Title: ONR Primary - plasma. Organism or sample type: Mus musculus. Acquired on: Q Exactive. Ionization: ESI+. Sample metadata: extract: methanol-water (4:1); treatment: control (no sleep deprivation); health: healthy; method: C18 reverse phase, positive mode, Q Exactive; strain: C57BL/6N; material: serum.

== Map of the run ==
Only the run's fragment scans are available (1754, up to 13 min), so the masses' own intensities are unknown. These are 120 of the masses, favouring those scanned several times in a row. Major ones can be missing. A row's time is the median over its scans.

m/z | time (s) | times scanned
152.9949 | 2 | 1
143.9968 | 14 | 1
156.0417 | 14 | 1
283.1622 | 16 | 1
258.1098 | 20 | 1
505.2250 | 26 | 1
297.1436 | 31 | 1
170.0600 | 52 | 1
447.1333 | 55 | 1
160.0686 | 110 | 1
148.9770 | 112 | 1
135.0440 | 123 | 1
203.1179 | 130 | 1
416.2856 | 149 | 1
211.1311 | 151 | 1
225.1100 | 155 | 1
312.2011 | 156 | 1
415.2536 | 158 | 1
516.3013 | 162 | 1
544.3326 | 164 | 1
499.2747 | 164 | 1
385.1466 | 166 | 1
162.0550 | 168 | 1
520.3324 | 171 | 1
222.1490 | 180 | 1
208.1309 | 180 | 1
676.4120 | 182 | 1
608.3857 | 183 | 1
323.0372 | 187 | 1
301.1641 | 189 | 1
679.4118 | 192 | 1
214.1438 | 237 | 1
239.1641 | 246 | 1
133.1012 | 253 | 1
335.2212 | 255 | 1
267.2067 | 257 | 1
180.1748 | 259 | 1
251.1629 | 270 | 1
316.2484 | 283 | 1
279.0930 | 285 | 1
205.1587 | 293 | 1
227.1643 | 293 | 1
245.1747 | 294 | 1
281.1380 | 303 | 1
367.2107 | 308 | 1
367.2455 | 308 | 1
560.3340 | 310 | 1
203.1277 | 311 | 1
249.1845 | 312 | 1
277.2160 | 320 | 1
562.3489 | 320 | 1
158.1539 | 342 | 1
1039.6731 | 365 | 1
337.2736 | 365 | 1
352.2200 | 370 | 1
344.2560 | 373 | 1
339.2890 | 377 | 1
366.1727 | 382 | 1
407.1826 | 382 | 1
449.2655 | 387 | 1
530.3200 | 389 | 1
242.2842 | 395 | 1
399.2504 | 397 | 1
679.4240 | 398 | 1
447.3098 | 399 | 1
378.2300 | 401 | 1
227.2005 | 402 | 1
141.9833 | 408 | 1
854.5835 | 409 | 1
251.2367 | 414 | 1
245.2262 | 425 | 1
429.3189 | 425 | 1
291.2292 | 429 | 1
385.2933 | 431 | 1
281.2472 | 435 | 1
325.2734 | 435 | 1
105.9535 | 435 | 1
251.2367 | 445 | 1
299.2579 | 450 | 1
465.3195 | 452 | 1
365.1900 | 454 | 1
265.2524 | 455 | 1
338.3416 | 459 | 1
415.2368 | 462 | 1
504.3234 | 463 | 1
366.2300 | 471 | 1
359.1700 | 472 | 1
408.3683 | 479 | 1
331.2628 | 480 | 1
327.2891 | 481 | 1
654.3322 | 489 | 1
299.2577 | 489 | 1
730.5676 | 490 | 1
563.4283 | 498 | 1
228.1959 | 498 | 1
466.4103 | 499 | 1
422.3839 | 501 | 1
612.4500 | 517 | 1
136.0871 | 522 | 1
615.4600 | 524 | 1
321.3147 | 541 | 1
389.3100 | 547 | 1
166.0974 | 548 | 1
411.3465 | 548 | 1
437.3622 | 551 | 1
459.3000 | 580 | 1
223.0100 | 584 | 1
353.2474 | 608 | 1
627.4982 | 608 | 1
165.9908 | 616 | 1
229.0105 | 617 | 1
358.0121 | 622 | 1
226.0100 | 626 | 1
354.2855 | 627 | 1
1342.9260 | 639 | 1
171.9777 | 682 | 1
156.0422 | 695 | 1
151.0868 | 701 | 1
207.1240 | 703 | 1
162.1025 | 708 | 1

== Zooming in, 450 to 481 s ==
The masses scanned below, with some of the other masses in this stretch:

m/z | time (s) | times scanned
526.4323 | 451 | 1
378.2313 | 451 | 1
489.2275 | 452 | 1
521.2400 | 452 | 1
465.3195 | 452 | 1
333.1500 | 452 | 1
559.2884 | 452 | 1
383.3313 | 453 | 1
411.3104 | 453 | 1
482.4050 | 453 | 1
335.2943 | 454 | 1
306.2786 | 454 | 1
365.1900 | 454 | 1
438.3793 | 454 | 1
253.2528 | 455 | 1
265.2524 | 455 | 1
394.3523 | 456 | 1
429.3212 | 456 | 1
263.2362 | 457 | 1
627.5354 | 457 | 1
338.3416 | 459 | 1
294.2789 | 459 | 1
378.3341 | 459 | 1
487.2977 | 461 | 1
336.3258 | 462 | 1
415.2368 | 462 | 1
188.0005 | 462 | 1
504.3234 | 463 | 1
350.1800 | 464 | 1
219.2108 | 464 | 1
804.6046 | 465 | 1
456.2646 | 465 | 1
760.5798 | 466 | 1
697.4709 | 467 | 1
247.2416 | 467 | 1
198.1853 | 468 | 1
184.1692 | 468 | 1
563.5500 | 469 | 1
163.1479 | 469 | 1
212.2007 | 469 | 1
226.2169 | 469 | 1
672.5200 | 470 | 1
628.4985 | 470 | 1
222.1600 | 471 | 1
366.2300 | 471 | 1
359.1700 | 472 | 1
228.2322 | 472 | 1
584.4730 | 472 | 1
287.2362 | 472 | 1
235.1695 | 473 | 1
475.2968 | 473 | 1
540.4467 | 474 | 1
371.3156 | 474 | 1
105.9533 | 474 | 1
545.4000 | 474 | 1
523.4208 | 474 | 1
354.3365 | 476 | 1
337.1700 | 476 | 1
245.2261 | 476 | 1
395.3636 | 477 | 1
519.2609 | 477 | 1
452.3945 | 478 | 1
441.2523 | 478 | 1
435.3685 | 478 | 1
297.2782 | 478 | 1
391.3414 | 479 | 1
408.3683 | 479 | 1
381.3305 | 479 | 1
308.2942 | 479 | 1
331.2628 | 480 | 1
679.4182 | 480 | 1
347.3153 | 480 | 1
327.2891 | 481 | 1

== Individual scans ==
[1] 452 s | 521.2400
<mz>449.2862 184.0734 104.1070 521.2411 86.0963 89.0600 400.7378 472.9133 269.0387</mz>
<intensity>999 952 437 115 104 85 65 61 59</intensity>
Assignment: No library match. Formula: undetermined. Low-mass fragments fit 104.1070 C5H14NO+, 89.0600 C4H9O2+, 86.0963 C5H12N+.

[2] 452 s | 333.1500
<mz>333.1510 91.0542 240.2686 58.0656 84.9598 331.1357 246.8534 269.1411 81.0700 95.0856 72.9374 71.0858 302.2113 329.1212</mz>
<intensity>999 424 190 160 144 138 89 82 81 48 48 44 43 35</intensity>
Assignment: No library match. Formula: undetermined. Low-mass fragments fit 95.0856 C7H11+, 91.0542 C7H7+, 81.0700 C6H9+, 71.0858 C5H11+, 58.0656 C3H8N+.

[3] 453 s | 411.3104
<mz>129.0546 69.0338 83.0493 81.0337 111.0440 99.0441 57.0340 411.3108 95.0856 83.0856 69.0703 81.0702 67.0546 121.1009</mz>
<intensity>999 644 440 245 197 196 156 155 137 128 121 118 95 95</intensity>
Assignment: Composition C24H43O5+; not identified further.
Annotated peaks:
m/z 411.3108 C24H43O5+ precursor
m/z 129.0546 C6H9O3+
m/z 121.1009 C9H13+
m/z 111.0440 C6H7O2+
m/z 99.0441 C5H7O2+
m/z 95.0856 C7H11+
m/z 83.0856 C6H11+
m/z 83.0493 C5H7O+
m/z 81.0702 C6H9+
m/z 81.0337 C5H5O+
m/z 69.0703 C5H9+
m/z 69.0338 C4H5O+
m/z 67.0546 C5H7+
m/z 57.0340 C3H5O+

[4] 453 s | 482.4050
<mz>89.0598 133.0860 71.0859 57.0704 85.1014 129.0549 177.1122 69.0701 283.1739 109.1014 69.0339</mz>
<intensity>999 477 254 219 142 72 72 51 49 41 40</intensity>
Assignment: Likely formula C25H52O7 ([M+NH4]+, ion C25H56NO7+). Likely class: Organooxygen compounds.
Annotated peaks:
m/z 129.0549 C6H9O3+
m/z 109.1014 C8H13+
m/z 85.1014 C6H13+
m/z 71.0859 C5H11+
m/z 69.0701 C5H9+
m/z 69.0339 C4H5O+
m/z 57.0704 C4H9+

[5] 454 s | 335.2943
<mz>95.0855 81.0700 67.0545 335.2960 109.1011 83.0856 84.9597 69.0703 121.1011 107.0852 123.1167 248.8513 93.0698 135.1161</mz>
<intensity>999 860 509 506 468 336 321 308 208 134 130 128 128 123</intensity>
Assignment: Composition C22H39O2+; not identified further.
Annotated peaks:
m/z 335.2960 C22H39O2+ precursor
m/z 135.1161 C10H15+
m/z 123.1167 C9H15+
m/z 121.1011 C9H13+
m/z 109.1011 C8H13+
m/z 107.0852 C8H11+
m/z 95.0855 C7H11+
m/z 93.0698 C7H9+
m/z 83.0856 C6H11+
m/z 81.0700 C6H9+
m/z 69.0703 C5H9+
m/z 67.0545 C5H7+

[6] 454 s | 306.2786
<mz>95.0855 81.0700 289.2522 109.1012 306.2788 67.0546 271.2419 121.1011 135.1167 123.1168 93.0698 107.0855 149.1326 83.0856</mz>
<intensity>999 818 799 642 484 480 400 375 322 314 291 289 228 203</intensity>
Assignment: Tentatively the lipid FA 20:3 amide (C20H35NO, [M+H]+).
Annotated peaks:
m/z 306.2788 C20H36NO+ precursor
m/z 289.2522 C20H33O+ (loss of NH3)
m/z 271.2419 C20H31+ (loss of H2O + NH3)
m/z 149.1326 C11H17+ (loss of C9H19NO)
m/z 135.1167 C10H15+ (loss of C10H21NO)
m/z 123.1168 C9H15+ (loss of C11H21NO)
m/z 121.1011 C9H13+ (loss of C11H23NO)
m/z 109.1012 C8H13+ (loss of C12H23NO)
m/z 107.0855 C8H11+ (loss of C12H25NO)
m/z 95.0855 C7H11+
m/z 93.0698 C7H9+
m/z 83.0856 C6H11+
m/z 81.0700 C6H9+
m/z 67.0546 C5H7+

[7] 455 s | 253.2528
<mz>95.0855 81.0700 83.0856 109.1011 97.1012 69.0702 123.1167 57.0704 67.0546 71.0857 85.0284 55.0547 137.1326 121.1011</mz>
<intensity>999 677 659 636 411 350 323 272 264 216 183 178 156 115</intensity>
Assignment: Composition C17H33O+; not identified further.
Annotated peaks:
m/z 137.1326 C10H17+ (loss of C7H16O)
m/z 123.1167 C9H15+ (loss of C8H18O)
m/z 121.1011 C9H13+
m/z 109.1011 C8H13+ (loss of C9H20O)
m/z 97.1012 C7H13+ (loss of C10H20O)
m/z 95.0855 C7H11+ (loss of C10H22O)
m/z 83.0856 C6H11+ (loss of C11H22O)
m/z 81.0700 C6H9+ (loss of C11H24O)
m/z 71.0857 C5H11+ (loss of C12H22O)
m/z 69.0702 C5H9+ (loss of C12H24O)
m/z 67.0546 C5H7+ (loss of C12H26O)
m/z 57.0704 C4H9+ (loss of C13H24O)
m/z 55.0547 C4H7+ (loss of C13H26O)

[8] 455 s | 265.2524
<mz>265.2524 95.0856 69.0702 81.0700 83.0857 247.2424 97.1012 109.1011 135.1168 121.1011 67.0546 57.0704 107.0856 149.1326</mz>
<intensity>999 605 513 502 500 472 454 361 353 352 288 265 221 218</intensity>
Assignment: Composition C18H33O+; not identified further. Likely class: Fatty Acyls.
Annotated peaks:
m/z 265.2524 C18H33O+ precursor
m/z 247.2424 C18H31+ (loss of H2O)
m/z 149.1326 C11H17+ (loss of C7H16O)
m/z 135.1168 C10H15+ (loss of C8H18O)
m/z 121.1011 C9H13+ (loss of C9H20O)
m/z 109.1011 C8H13+ (loss of C10H20O)
m/z 107.0856 C8H11+ (loss of C10H22O)
m/z 97.1012 C7H13+ (loss of C11H20O)
m/z 95.0856 C7H11+ (loss of C11H22O)
m/z 83.0857 C6H11+ (loss of C12H22O)
m/z 81.0700 C6H9+ (loss of C12H24O)
m/z 69.0702 C5H9+ (loss of C13H24O)
m/z 67.0546 C5H7+ (loss of C13H26O)
m/z 57.0704 C4H9+

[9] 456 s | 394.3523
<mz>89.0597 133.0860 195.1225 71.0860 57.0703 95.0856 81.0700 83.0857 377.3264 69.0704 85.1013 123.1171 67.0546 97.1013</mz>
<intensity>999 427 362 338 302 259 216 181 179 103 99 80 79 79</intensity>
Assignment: Likely formula C21H44O5 ([M+NH4]+, ion C21H48NO5+). Likely class: Organooxygen compounds.
Annotated peaks:
m/z 377.3264 C21H45O5+ (loss of NH3)
m/z 195.1225 C8H19O5+ (loss of C13H29N)
m/z 123.1171 C9H15+
m/z 97.1013 C7H13+
m/z 95.0856 C7H11+
m/z 85.1013 C6H13+
m/z 83.0857 C6H11+
m/z 81.0700 C6H9+
m/z 71.0860 C5H11+
m/z 69.0704 C5H9+
m/z 67.0546 C5H7+
m/z 57.0703 C4H9+

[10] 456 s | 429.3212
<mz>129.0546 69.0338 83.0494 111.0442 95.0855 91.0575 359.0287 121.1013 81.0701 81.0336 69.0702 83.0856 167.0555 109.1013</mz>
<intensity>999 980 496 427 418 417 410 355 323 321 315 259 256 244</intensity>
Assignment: [M+H]+ of C24H44O6; a weak lead is Sorbitan monooleate, CCCCCCCCC=CCCCCCCCC(=O)OCC(O)C1OCC(O)C1O or something close to it. Likely class: Fatty Acyls.
Structure candidates for C24H44O6 [M+H]+, most likely first:
Sorbitan monooleate, CCCCCCCCC=CCCCCCCCC(=O)OCC(O)C1OCC(O)C1O (0.48)
CCCCCCCCC=CCCCCCCCC(=O)OC(CO)C1OCC(O)C1O (0.05)
something else (0.47)
Annotated peaks:
m/z 167.0555 C5H11O6+
m/z 129.0546 C6H9O3+
m/z 121.1013 C9H13+
m/z 111.0442 C6H7O2+
m/z 109.1013 C8H13+
m/z 95.0855 C7H11+
m/z 83.0856 C6H11+
m/z 83.0494 C5H7O+
m/z 81.0701 C6H9+
m/z 81.0336 C5H5O+
m/z 69.0702 C5H9+
m/z 69.0338 C4H5O+

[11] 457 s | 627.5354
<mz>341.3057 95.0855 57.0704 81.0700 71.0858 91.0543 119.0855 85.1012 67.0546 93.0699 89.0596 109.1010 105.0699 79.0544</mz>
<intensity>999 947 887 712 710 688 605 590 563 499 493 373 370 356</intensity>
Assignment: Tentative composition C41H71O4+.
Annotated peaks:
m/z 341.3057 C21H41O3+
m/z 119.0855 C9H11+
m/z 109.1010 C8H13+
m/z 105.0699 C8H9+
m/z 95.0855 C7H11+
m/z 93.0699 C7H9+
m/z 91.0543 C7H7+
m/z 85.1012 C6H13+
m/z 81.0700 C6H9+
m/z 79.0544 C6H7+
m/z 71.0858 C5H11+
m/z 67.0546 C5H7+
m/z 57.0704 C4H9+

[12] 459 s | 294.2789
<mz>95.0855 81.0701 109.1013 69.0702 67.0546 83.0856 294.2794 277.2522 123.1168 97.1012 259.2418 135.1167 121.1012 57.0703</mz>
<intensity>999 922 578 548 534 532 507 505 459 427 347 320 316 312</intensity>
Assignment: Tentative composition C19H36NO+. This ion alone may not settle the call.
Annotated peaks:
m/z 294.2794 C19H36NO+ precursor
m/z 277.2522 C19H33O+ (loss of NH3)
m/z 259.2418 C19H31+ (loss of H2O + NH3)
m/z 135.1167 C10H15+ (loss of C9H21NO)
m/z 123.1168 C9H15+ (loss of C10H21NO)
m/z 121.1012 C9H13+ (loss of C10H23NO)
m/z 109.1013 C8H13+ (loss of C11H23NO)
m/z 97.1012 C7H13+ (loss of C12H23NO)
m/z 95.0855 C7H11+ (loss of C12H25NO)
m/z 83.0856 C6H11+
m/z 81.0701 C6H9+
m/z 69.0702 C5H9+
m/z 67.0546 C5H7+
m/z 57.0703 C4H9+

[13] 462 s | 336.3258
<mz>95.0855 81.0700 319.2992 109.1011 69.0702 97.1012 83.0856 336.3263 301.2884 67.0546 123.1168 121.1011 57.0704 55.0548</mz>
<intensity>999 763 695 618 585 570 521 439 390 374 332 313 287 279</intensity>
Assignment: Composition C22H42NO+; not identified further.
Annotated peaks:
m/z 336.3263 C22H42NO+ precursor
m/z 319.2992 C22H39O+ (loss of NH3)
m/z 301.2884 C22H37+ (loss of H2O + NH3)
m/z 123.1168 C9H15+
m/z 121.1011 C9H13+
m/z 109.1011 C8H13+
m/z 97.1012 C7H13+
m/z 95.0855 C7H11+
m/z 83.0856 C6H11+
m/z 81.0700 C6H9+
m/z 69.0702 C5H9+
m/z 67.0546 C5H7+
m/z 57.0704 C4H9+
m/z 55.0548 C4H7+

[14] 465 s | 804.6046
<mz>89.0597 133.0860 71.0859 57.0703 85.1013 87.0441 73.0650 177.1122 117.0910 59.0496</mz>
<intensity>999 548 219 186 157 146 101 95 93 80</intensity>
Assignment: [M+NH4]+ of C40H82O14; a weak lead is CCCCCCCCCCCCCCOCCOCCOCCOCCOCCOCCOCCOCCOCCOCCOCCOCCOCCO or something close to it. Likely class: Organooxygen compounds.
Annotated peaks:
m/z 177.1122 C8H17O4+
m/z 133.0860 C6H13O3+
m/z 117.0910 C6H13O2+
m/z 89.0597 C4H9O2+
m/z 87.0441 C4H7O2+
m/z 85.1013 C6H13+
m/z 73.0650 C4H9O+
m/z 71.0859 C5H11+
m/z 59.0496 C3H7O+
m/z 57.0703 C4H9+

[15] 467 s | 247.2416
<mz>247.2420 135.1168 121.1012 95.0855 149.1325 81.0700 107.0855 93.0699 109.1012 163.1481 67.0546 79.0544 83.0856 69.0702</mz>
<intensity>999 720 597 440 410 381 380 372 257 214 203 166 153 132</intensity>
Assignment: Composition C18H31+; not identified further.
Annotated peaks:
m/z 247.2420 C18H31+ precursor
m/z 163.1481 C12H19+ (loss of C6H12)
m/z 149.1325 C11H17+ (loss of C7H14)
m/z 135.1168 C10H15+ (loss of C8H16)
m/z 121.1012 C9H13+ (loss of C9H18)
m/z 109.1012 C8H13+ (loss of C10H18)
m/z 107.0855 C8H11+ (loss of C10H20)
m/z 95.0855 C7H11+ (loss of C11H20)
m/z 93.0699 C7H9+ (loss of C11H22)
m/z 83.0856 C6H11+ (loss of C12H20)
m/z 81.0700 C6H9+ (loss of C12H22)
m/z 79.0544 C6H7+ (loss of C12H24)
m/z 69.0702 C5H9+ (loss of C13H22)
m/z 67.0546 C5H7+ (loss of C13H24)

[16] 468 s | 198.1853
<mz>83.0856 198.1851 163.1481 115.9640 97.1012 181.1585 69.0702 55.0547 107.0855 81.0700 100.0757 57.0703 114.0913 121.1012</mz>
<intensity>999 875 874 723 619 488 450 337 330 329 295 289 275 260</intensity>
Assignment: Composition C12H24NO+; not identified further. Likely class: Fatty Acyls.
Structure candidates for C12H25NO2 [M+H-H2O]+, most likely first:
3-hydroxydodecanamide, CCCCCCCCCC(O)CC(N)=O (0.07)
CCCCCCC(O)CCCCC(N)=O (in silico) (0.03)
something else (0.90)
Annotated peaks:
m/z 198.1851 C12H24NO+ precursor
m/z 181.1585 C12H21O+ (loss of NH3)
m/z 163.1481 C12H19+ (loss of H2O + NH3)
m/z 121.1012 C9H13+
m/z 114.0913 C6H12NO+ (loss of C6H12)
m/z 107.0855 C8H11+
m/z 100.0757 C5H10NO+ (loss of C7H14)
m/z 97.1012 C7H13+ (loss of C5H11NO)
m/z 83.0856 C6H11+ (loss of C6H13NO)
m/z 81.0700 C6H9+ (loss of C6H15NO)
m/z 69.0702 C5H9+ (loss of C7H15NO)
m/z 57.0703 C4H9+ (loss of C8H15NO)
m/z 55.0547 C4H7+ (loss of C8H17NO)

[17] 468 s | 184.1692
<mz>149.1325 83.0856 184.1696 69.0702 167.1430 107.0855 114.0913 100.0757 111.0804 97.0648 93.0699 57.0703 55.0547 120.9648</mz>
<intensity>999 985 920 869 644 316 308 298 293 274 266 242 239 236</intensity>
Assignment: Composition C11H22NO+; not identified further.
Annotated peaks:
m/z 184.1696 C11H22NO+ precursor
m/z 167.1430 C11H19O+ (loss of NH3)
m/z 149.1325 C11H17+ (loss of H2O + NH3)
m/z 114.0913 C6H12NO+ (loss of C5H10)
m/z 111.0804 C7H11O+ (loss of C4H11N)
m/z 107.0855 C8H11+
m/z 100.0757 C5H10NO+ (loss of C6H12)
m/z 97.0648 C6H9O+ (loss of C5H13N)
m/z 93.0699 C7H9+
m/z 83.0856 C6H11+ (loss of C5H11NO)
m/z 69.0702 C5H9+ (loss of C6H13NO)
m/z 57.0703 C4H9+ (loss of C7H13NO)
m/z 55.0547 C4H7+ (loss of C7H15NO)

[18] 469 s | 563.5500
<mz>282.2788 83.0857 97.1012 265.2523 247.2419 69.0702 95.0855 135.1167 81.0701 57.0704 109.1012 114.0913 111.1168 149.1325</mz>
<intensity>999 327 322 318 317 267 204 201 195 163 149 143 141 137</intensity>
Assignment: Composition C36H71N2O2+; not identified further. Likely class: Fatty Acyls.
Annotated peaks:
m/z 282.2788 C18H36NO+
m/z 265.2523 C18H33O+
m/z 247.2419 C18H31+
m/z 149.1325 C11H17+
m/z 135.1167 C10H15+
m/z 114.0913 C6H12NO+
m/z 111.1168 C8H15+
m/z 109.1012 C8H13+
m/z 97.1012 C7H13+
m/z 95.0855 C7H11+
m/z 83.0857 C6H11+
m/z 81.0701 C6H9+
m/z 69.0702 C5H9+
m/z 57.0704 C4H9+

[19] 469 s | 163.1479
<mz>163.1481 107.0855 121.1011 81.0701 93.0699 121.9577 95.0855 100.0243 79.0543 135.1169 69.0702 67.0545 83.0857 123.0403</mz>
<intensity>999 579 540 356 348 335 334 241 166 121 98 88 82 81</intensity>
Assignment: Composition C12H19+; not identified further.
Annotated peaks:
m/z 163.1481 C12H19+ precursor
m/z 135.1169 C10H15+ (loss of C2H4)
m/z 121.1011 C9H13+ (loss of C3H6)
m/z 107.0855 C8H11+ (loss of C4H8)
m/z 95.0855 C7H11+ (loss of C5H8)
m/z 93.0699 C7H9+ (loss of C5H10)
m/z 83.0857 C6H11+ (loss of C6H8)
m/z 81.0701 C6H9+ (loss of C6H10)
m/z 79.0543 C6H7+ (loss of C6H12)
m/z 69.0702 C5H9+ (loss of C7H10)
m/z 67.0545 C5H7+ (loss of C7H12)

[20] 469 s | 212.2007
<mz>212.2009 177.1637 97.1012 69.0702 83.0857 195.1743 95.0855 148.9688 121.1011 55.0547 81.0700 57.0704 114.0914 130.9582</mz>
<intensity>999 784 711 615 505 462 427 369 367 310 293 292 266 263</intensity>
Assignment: Composition C13H26NO+; not identified further.
Annotated peaks:
m/z 212.2009 C13H26NO+ precursor
m/z 195.1743 C13H23O+ (loss of NH3)
m/z 177.1637 C13H21+ (loss of H2O + NH3)
m/z 114.0914 C6H12NO+ (loss of C7H14)
m/z 97.1012 C7H13+ (loss of C6H13NO)
m/z 95.0855 C7H11+ (loss of C6H15NO)
m/z 83.0857 C6H11+ (loss of C7H15NO)
m/z 81.0700 C6H9+ (loss of C7H17NO)
m/z 69.0702 C5H9+ (loss of C8H17NO)
m/z 57.0704 C4H9+ (loss of C9H17NO)
m/z 55.0547 C4H7+ (loss of C9H19NO)

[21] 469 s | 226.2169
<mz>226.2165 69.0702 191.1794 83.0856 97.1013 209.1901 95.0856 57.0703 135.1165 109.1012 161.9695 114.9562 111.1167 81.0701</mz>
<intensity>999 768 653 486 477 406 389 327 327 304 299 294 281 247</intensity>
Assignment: Composition C14H28NO+; not identified further. Likely class: Fatty Acyls.
Annotated peaks:
m/z 226.2165 C14H28NO+ precursor
m/z 209.1901 C14H25O+ (loss of NH3)
m/z 191.1794 C14H23+ (loss of H2O + NH3)
m/z 111.1167 C8H15+ (loss of C6H13NO)
m/z 109.1012 C8H13+ (loss of C6H15NO)
m/z 97.1013 C7H13+ (loss of C7H15NO)
m/z 95.0856 C7H11+ (loss of C7H17NO)
m/z 83.0856 C6H11+ (loss of C8H17NO)
m/z 81.0701 C6H9+ (loss of C8H19NO)
m/z 69.0702 C5H9+ (loss of C9H19NO)
m/z 57.0703 C4H9+ (loss of C10H19NO)

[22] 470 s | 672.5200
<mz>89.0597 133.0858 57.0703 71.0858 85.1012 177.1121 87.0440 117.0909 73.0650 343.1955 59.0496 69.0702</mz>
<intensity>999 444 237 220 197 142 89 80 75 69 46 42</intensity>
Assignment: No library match. Formula: undetermined. Low-mass fragments fit 133.0858 C6H13O3+, 117.0909 C6H13O2+, 89.0597 C4H9O2+, 87.0440 C4H7O2+, 85.1012 C6H13+, 73.0650 C4H9O+, 71.0858 C5H11+, 57.0703 C4H9+.

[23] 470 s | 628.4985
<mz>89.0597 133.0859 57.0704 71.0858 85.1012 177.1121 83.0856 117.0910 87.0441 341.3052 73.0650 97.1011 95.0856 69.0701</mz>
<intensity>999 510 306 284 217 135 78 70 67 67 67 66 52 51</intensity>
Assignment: Level 3: related to the [M+NH4]+ ion of Polidocanol, CCCCCCCCCCCCOCCOCCOCCOCCOCCOCCOCCOCCOCCO, with +C2H4 (+28.0313 Da). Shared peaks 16, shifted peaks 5. Formula C32H66O10, [M+NH4]+. Most simply C2H4 more (chain two carbons longer, or two methyls), position undetermined. The formula is firmer than the structure.
Annotated peaks:
m/z 177.1121 C8H17O4+
m/z 133.0859 C6H13O3+
m/z 117.0910 C6H13O2+
m/z 97.1011 C7H13+
m/z 89.0597 C4H9O2+
m/z 87.0441 C4H7O2+
m/z 85.1012 C6H13+
m/z 83.0856 C6H11+
m/z 73.0650 C4H9O+
m/z 71.0858 C5H11+
m/z 69.0701 C5H9+
m/z 57.0704 C4H9+

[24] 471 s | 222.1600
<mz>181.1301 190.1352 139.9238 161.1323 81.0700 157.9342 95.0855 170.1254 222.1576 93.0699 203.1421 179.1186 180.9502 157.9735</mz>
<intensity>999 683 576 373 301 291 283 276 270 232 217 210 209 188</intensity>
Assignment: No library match. Formula: undetermined. Low-mass fragments fit 161.1323 C12H17+, 95.0855 C7H11+, 93.0699 C7H9+, 81.0700 C6H9+.

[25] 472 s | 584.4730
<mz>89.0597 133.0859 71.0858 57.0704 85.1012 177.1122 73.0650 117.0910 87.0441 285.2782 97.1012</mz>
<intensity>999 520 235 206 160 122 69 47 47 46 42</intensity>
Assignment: Level 3: related to the [M+NH4]+ ion of Polidocanol, CCCCCCCCCCCCOCCOCCOCCOCCOCCOCCOCCOCCOCCO, with -O (-15.9949 Da). (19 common, 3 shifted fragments) Formula C30H62O9, [M+NH4]+. Suggests one oxygen fewer (a deoxy form).
Annotated peaks:
m/z 285.2782 C18H37O2+
m/z 177.1122 C8H17O4+
m/z 133.0859 C6H13O3+
m/z 117.0910 C6H13O2+
m/z 97.1012 C7H13+
m/z 89.0597 C4H9O2+
m/z 87.0441 C4H7O2+
m/z 85.1012 C6H13+
m/z 73.0650 C4H9O+
m/z 71.0858 C5H11+
m/z 57.0704 C4H9+

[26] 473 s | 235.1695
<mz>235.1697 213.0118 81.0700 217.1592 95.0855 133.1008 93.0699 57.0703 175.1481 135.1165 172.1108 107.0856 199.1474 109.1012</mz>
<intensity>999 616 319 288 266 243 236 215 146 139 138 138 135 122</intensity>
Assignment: Composition C15H23O2+; not identified further.
Annotated peaks:
m/z 235.1697 C15H23O2+ precursor
m/z 217.1592 C15H21O+ (loss of H2O)
m/z 199.1474 C15H19+ (loss of 2 H2O)
m/z 175.1481 C13H19+ (loss of C2H4O2)
m/z 135.1165 C10H15+ (loss of C5H8O2)
m/z 133.1008 C10H13+ (loss of C5H10O2)
m/z 109.1012 C8H13+ (loss of C7H10O2)
m/z 107.0856 C8H11+ (loss of C7H12O2)
m/z 95.0855 C7H11+ (loss of C8H12O2)
m/z 93.0699 C7H9+ (loss of C8H14O2)
m/z 81.0700 C6H9+ (loss of C9H14O2)
m/z 57.0703 C4H9+ (loss of C11H14O2)

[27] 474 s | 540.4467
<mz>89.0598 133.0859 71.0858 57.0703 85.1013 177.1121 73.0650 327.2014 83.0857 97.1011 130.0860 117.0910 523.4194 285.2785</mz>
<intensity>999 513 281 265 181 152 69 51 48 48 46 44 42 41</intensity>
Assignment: Likely formula C28H58O8 ([M+NH4]+, ion C28H62NO8+). Likely class: Organooxygen compounds.
Structure candidates for C28H58O8 [M+NH4]+, most likely first:
CCCCCCCCCCCCCCOCCOCCOCCOCCOCCOCCOCCO (0.48)
something else (0.52)
Annotated peaks:
m/z 523.4194 C28H59O8+ (loss of NH3)
m/z 327.2014 C14H31O8+
m/z 285.2785 C18H37O2+
m/z 117.0910 C6H13O2+
m/z 97.1011 C7H13+
m/z 85.1013 C6H13+
m/z 83.0857 C6H11+
m/z 73.0650 C4H9O+
m/z 71.0858 C5H11+
m/z 57.0703 C4H9+

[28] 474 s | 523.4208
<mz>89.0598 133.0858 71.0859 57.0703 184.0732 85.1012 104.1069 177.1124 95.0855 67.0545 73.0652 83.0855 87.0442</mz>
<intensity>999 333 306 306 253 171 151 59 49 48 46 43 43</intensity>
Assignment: Comes out with scan 27, and the two masses fit one molecule, C28H58O8, as [M+NH4]+ there and [M+H]+ here. [M+H]+ of C28H58O8; a weak lead is CCCCCCCCCCCCCCOCCOCCOCCOCCOCCOCCOCCO or something close to it. Likely class: Organooxygen compounds.
Structure candidates for C28H58O8 [M+H]+, most likely first:
CCCCCCCCCCCCCCOCCOCCOCCOCCOCCOCCOCCO (0.29)
CCCCCCCCCCCC(C)COCCOCCOCCOCCOCCOCCOCCO (in silico) (0.03)
something else (0.68)
Annotated peaks:
m/z 95.0855 C7H11+
m/z 87.0442 C4H7O2+
m/z 85.1012 C6H13+
m/z 83.0855 C6H11+
m/z 73.0652 C4H9O+
m/z 71.0859 C5H11+
m/z 67.0545 C5H7+
m/z 57.0703 C4H9+

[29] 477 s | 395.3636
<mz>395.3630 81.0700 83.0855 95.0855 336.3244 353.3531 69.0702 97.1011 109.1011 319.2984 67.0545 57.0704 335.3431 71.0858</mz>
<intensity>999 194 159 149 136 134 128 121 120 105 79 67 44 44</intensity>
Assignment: Tentative composition C24H47N2O2+.
Annotated peaks:
m/z 395.3630 C24H47N2O2+ precursor
m/z 353.3531 C22H45N2O+ (loss of C2H2O)
m/z 335.3431 C22H43N2+ (loss of C2H4O2)
m/z 319.2984 C22H39O+ (loss of C2H8N2O)
m/z 109.1011 C8H13+
m/z 97.1011 C7H13+
m/z 95.0855 C7H11+
m/z 83.0855 C6H11+
m/z 81.0700 C6H9+
m/z 71.0858 C5H11+
m/z 69.0702 C5H9+
m/z 67.0545 C5H7+
m/z 57.0704 C4H9+

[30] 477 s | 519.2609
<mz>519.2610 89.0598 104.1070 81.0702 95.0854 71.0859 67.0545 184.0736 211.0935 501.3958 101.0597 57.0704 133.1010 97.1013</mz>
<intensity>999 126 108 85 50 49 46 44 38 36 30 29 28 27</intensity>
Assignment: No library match. Formula: undetermined. Low-mass fragments fit 133.1010 C10H13+, 104.1070 C5H14NO+, 101.0597 C5H9O2+, 97.1013 C7H13+, 95.0854 C7H11+, 89.0598 C4H9O2+, 81.0702 C6H9+, 71.0859 C5H11+, 67.0545 C5H7+, 57.0704 C4H9+.

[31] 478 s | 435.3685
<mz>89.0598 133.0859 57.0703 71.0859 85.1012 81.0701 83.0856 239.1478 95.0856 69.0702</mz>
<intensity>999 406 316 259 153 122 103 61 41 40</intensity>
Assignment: [M+H]+ of C24H50O6; a weak lead is CCCCCCCCCCCCCCOCCOCCOCCOCCOCCO or something close to it. Likely class: Organooxygen compounds.
Annotated peaks:
m/z 95.0856 C7H11+
m/z 85.1012 C6H13+
m/z 83.0856 C6H11+
m/z 81.0701 C6H9+
m/z 71.0859 C5H11+
m/z 69.0702 C5H9+
m/z 57.0703 C4H9+

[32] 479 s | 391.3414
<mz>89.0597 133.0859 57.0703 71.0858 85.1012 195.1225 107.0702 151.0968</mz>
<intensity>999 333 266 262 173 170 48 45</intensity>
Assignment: Composition C22H47O5+; not identified further. Likely class: Organooxygen compounds.
Annotated peaks:
m/z 195.1225 C8H19O5+ (loss of C14H28)
m/z 151.0968 C6H15O4+
m/z 107.0702 C4H11O3+
m/z 85.1012 C6H13+
m/z 71.0858 C5H11+
m/z 57.0703 C4H9+

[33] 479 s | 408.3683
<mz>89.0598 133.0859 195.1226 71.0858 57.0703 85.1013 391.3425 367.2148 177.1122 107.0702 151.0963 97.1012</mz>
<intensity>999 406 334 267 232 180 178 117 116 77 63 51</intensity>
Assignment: Likely formula C22H46O5 ([M+NH4]+, ion C22H50NO5+). Likely class: Organooxygen compounds.
Structure candidates for C22H46O5 [M+NH4]+, most likely first:
2-[2-[2-(2-tetradecoxyethoxy)ethoxy]ethoxy]ethanol, CCCCCCCCCCCCCCOCCOCCOCCOCCO (0.62)
something else (0.38)
Annotated peaks:
m/z 391.3425 C22H47O5+ (loss of NH3)
m/z 195.1226 C8H19O5+
m/z 151.0963 C6H15O4+
m/z 107.0702 C4H11O3+
m/z 97.1012 C7H13+
m/z 85.1013 C6H13+
m/z 71.0858 C5H11+
m/z 57.0703 C4H9+

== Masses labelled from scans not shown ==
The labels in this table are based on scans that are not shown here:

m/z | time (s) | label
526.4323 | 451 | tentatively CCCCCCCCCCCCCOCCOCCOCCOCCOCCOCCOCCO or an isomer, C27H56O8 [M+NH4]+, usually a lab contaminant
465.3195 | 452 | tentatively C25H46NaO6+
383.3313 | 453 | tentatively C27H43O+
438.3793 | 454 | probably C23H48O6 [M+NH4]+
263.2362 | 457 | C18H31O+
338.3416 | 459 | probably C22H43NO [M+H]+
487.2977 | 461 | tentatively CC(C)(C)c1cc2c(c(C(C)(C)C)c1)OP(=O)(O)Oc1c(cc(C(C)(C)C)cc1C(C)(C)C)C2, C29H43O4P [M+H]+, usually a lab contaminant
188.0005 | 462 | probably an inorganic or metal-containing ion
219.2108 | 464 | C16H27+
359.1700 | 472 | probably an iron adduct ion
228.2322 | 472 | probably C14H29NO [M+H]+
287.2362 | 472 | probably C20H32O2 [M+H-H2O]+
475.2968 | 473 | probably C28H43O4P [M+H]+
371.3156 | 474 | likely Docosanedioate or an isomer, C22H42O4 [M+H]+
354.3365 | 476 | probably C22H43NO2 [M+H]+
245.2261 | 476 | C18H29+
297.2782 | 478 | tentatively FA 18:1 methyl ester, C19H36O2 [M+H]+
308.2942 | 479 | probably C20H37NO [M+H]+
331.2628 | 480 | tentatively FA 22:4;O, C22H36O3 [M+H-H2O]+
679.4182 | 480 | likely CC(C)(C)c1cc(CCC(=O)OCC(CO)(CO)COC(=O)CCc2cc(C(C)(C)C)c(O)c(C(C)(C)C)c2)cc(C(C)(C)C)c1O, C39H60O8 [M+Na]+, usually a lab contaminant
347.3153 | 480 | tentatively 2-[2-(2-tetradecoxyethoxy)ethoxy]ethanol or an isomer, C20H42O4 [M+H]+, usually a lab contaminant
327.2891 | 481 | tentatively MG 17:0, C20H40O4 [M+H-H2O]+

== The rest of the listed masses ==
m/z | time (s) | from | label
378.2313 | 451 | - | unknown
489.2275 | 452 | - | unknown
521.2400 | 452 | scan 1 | unknown
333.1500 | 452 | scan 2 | unknown
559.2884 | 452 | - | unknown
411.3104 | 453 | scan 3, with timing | probably [M+H-H2O]+ of the molecule that gives 429.3212 (tentatively Sorbitan monooleate or an isomer), usually a lab contaminant
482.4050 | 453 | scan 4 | probably C25H52O7 [M+NH4]+
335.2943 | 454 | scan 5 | C22H39O2+
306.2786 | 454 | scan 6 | tentatively FA 20:3 amide, C20H35NO [M+H]+
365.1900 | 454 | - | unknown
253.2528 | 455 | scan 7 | C17H33O+
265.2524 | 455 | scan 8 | C18H33O+
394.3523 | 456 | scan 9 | probably C21H44O5 [M+NH4]+
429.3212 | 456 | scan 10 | tentatively Sorbitan monooleate or an isomer, C24H44O6 [M+H]+, usually a lab contaminant
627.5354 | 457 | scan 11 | tentatively C41H71O4+
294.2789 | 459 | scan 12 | tentatively C19H36NO+
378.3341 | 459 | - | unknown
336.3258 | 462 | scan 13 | C22H42NO+
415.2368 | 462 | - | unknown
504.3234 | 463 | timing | probably [M+NH4]+ of the molecule that gives 487.2977 (C29H43O4P), usually a lab contaminant
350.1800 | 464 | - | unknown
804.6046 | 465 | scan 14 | tentatively CCCCCCCCCCCCCCOCCOCCOCCOCCOCCOCCOCCOCCOCCOCCOCCOCCOCCO or an isomer, C40H82O14 [M+NH4]+, usually a lab contaminant
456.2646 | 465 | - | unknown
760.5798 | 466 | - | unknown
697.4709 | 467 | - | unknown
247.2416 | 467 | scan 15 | C18H31+
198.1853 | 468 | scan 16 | C12H24NO+
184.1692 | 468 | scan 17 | C11H22NO+
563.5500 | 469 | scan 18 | C36H71N2O2+
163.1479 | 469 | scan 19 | C12H19+
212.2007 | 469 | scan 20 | C13H26NO+
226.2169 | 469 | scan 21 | C14H28NO+
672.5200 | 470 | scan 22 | unknown
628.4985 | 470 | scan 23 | probably C32H66O10 [M+NH4]+, in a PEG-type series, so probably a contaminant
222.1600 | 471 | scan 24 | unknown
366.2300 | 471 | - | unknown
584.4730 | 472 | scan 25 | probably C30H62O9 [M+NH4]+, in a PEG-type series, so probably a contaminant
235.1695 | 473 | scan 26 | C15H23O2+
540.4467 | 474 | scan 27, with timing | probably [M+NH4]+ of the molecule that gives 523.4208 (tentatively CCCCCCCCCCCCCCOCCOCCOCCOCCOCCOCCOCCO or an isomer), usually a lab contaminant
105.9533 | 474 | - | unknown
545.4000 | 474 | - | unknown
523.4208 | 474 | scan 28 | tentatively CCCCCCCCCCCCCCOCCOCCOCCOCCOCCOCCOCCO or an isomer, C28H58O8 [M+H]+, usually a lab contaminant
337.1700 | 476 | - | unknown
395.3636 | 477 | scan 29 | tentatively C24H47N2O2+
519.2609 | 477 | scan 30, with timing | probably [M+2Na-H]+ of the molecule that gives 475.2968 (C28H43O4P)
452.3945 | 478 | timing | probably [M+NH4]+ of the molecule that gives 435.3685 (tentatively CCCCCCCCCCCCCCOCCOCCOCCOCCOCCO or an isomer), usually a lab contaminant
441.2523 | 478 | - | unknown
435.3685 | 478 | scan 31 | tentatively CCCCCCCCCCCCCCOCCOCCOCCOCCOCCO or an isomer, C24H50O6 [M+H]+, usually a lab contaminant
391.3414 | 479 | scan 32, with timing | probably [M+H]+ of the molecule that gives 408.3683 (C22H46O5), in a PEG-type series, so probably a contaminant
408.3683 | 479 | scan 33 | probably C22H46O5 [M+NH4]+, in a PEG-type series, so probably a contaminant
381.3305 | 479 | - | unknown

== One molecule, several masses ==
- At 456 s, 2 masses probably come from one molecule, tentatively Sorbitan monooleate or an isomer (C24H44O6), usually a lab contaminant: 429.3212 [M+H]+ and 411.3104 [M+H-H2O]+.
- At 461 s, 2 masses probably come from one molecule, tentatively CC(C)(C)c1cc2c(c(C(C)(C)C)c1)OP(=O)(O)Oc1c(cc(C(C)(C)C)cc1C(C)(C)C)C2 (C29H43O4P), usually a lab contaminant: 487.2977 [M+H]+ and 504.3234 [M+NH4]+.
- At 473 s, 2 masses probably come from one molecule, C28H43O4P: 475.2968 [M+H]+ and 519.2609 [M+2Na-H]+.
- At 474 s, 2 masses probably come from one molecule, tentatively CCCCCCCCCCCCCCOCCOCCOCCOCCOCCOCCOCCO or an isomer (C28H58O8), usually a lab contaminant: 523.4208 [M+H]+ and 540.4467 [M+NH4]+.
- At 478 s, 2 masses probably come from one molecule, tentatively CCCCCCCCCCCCCCOCCOCCOCCOCCOCCO or an isomer (C24H50O6), usually a lab contaminant: 435.3685 [M+H]+ and 452.3945 [M+NH4]+.
- At 479 s, 2 masses probably come from one molecule, C22H46O5, in a PEG-type series, so probably a contaminant: 408.3683 [M+NH4]+ and 391.3414 [M+H]+.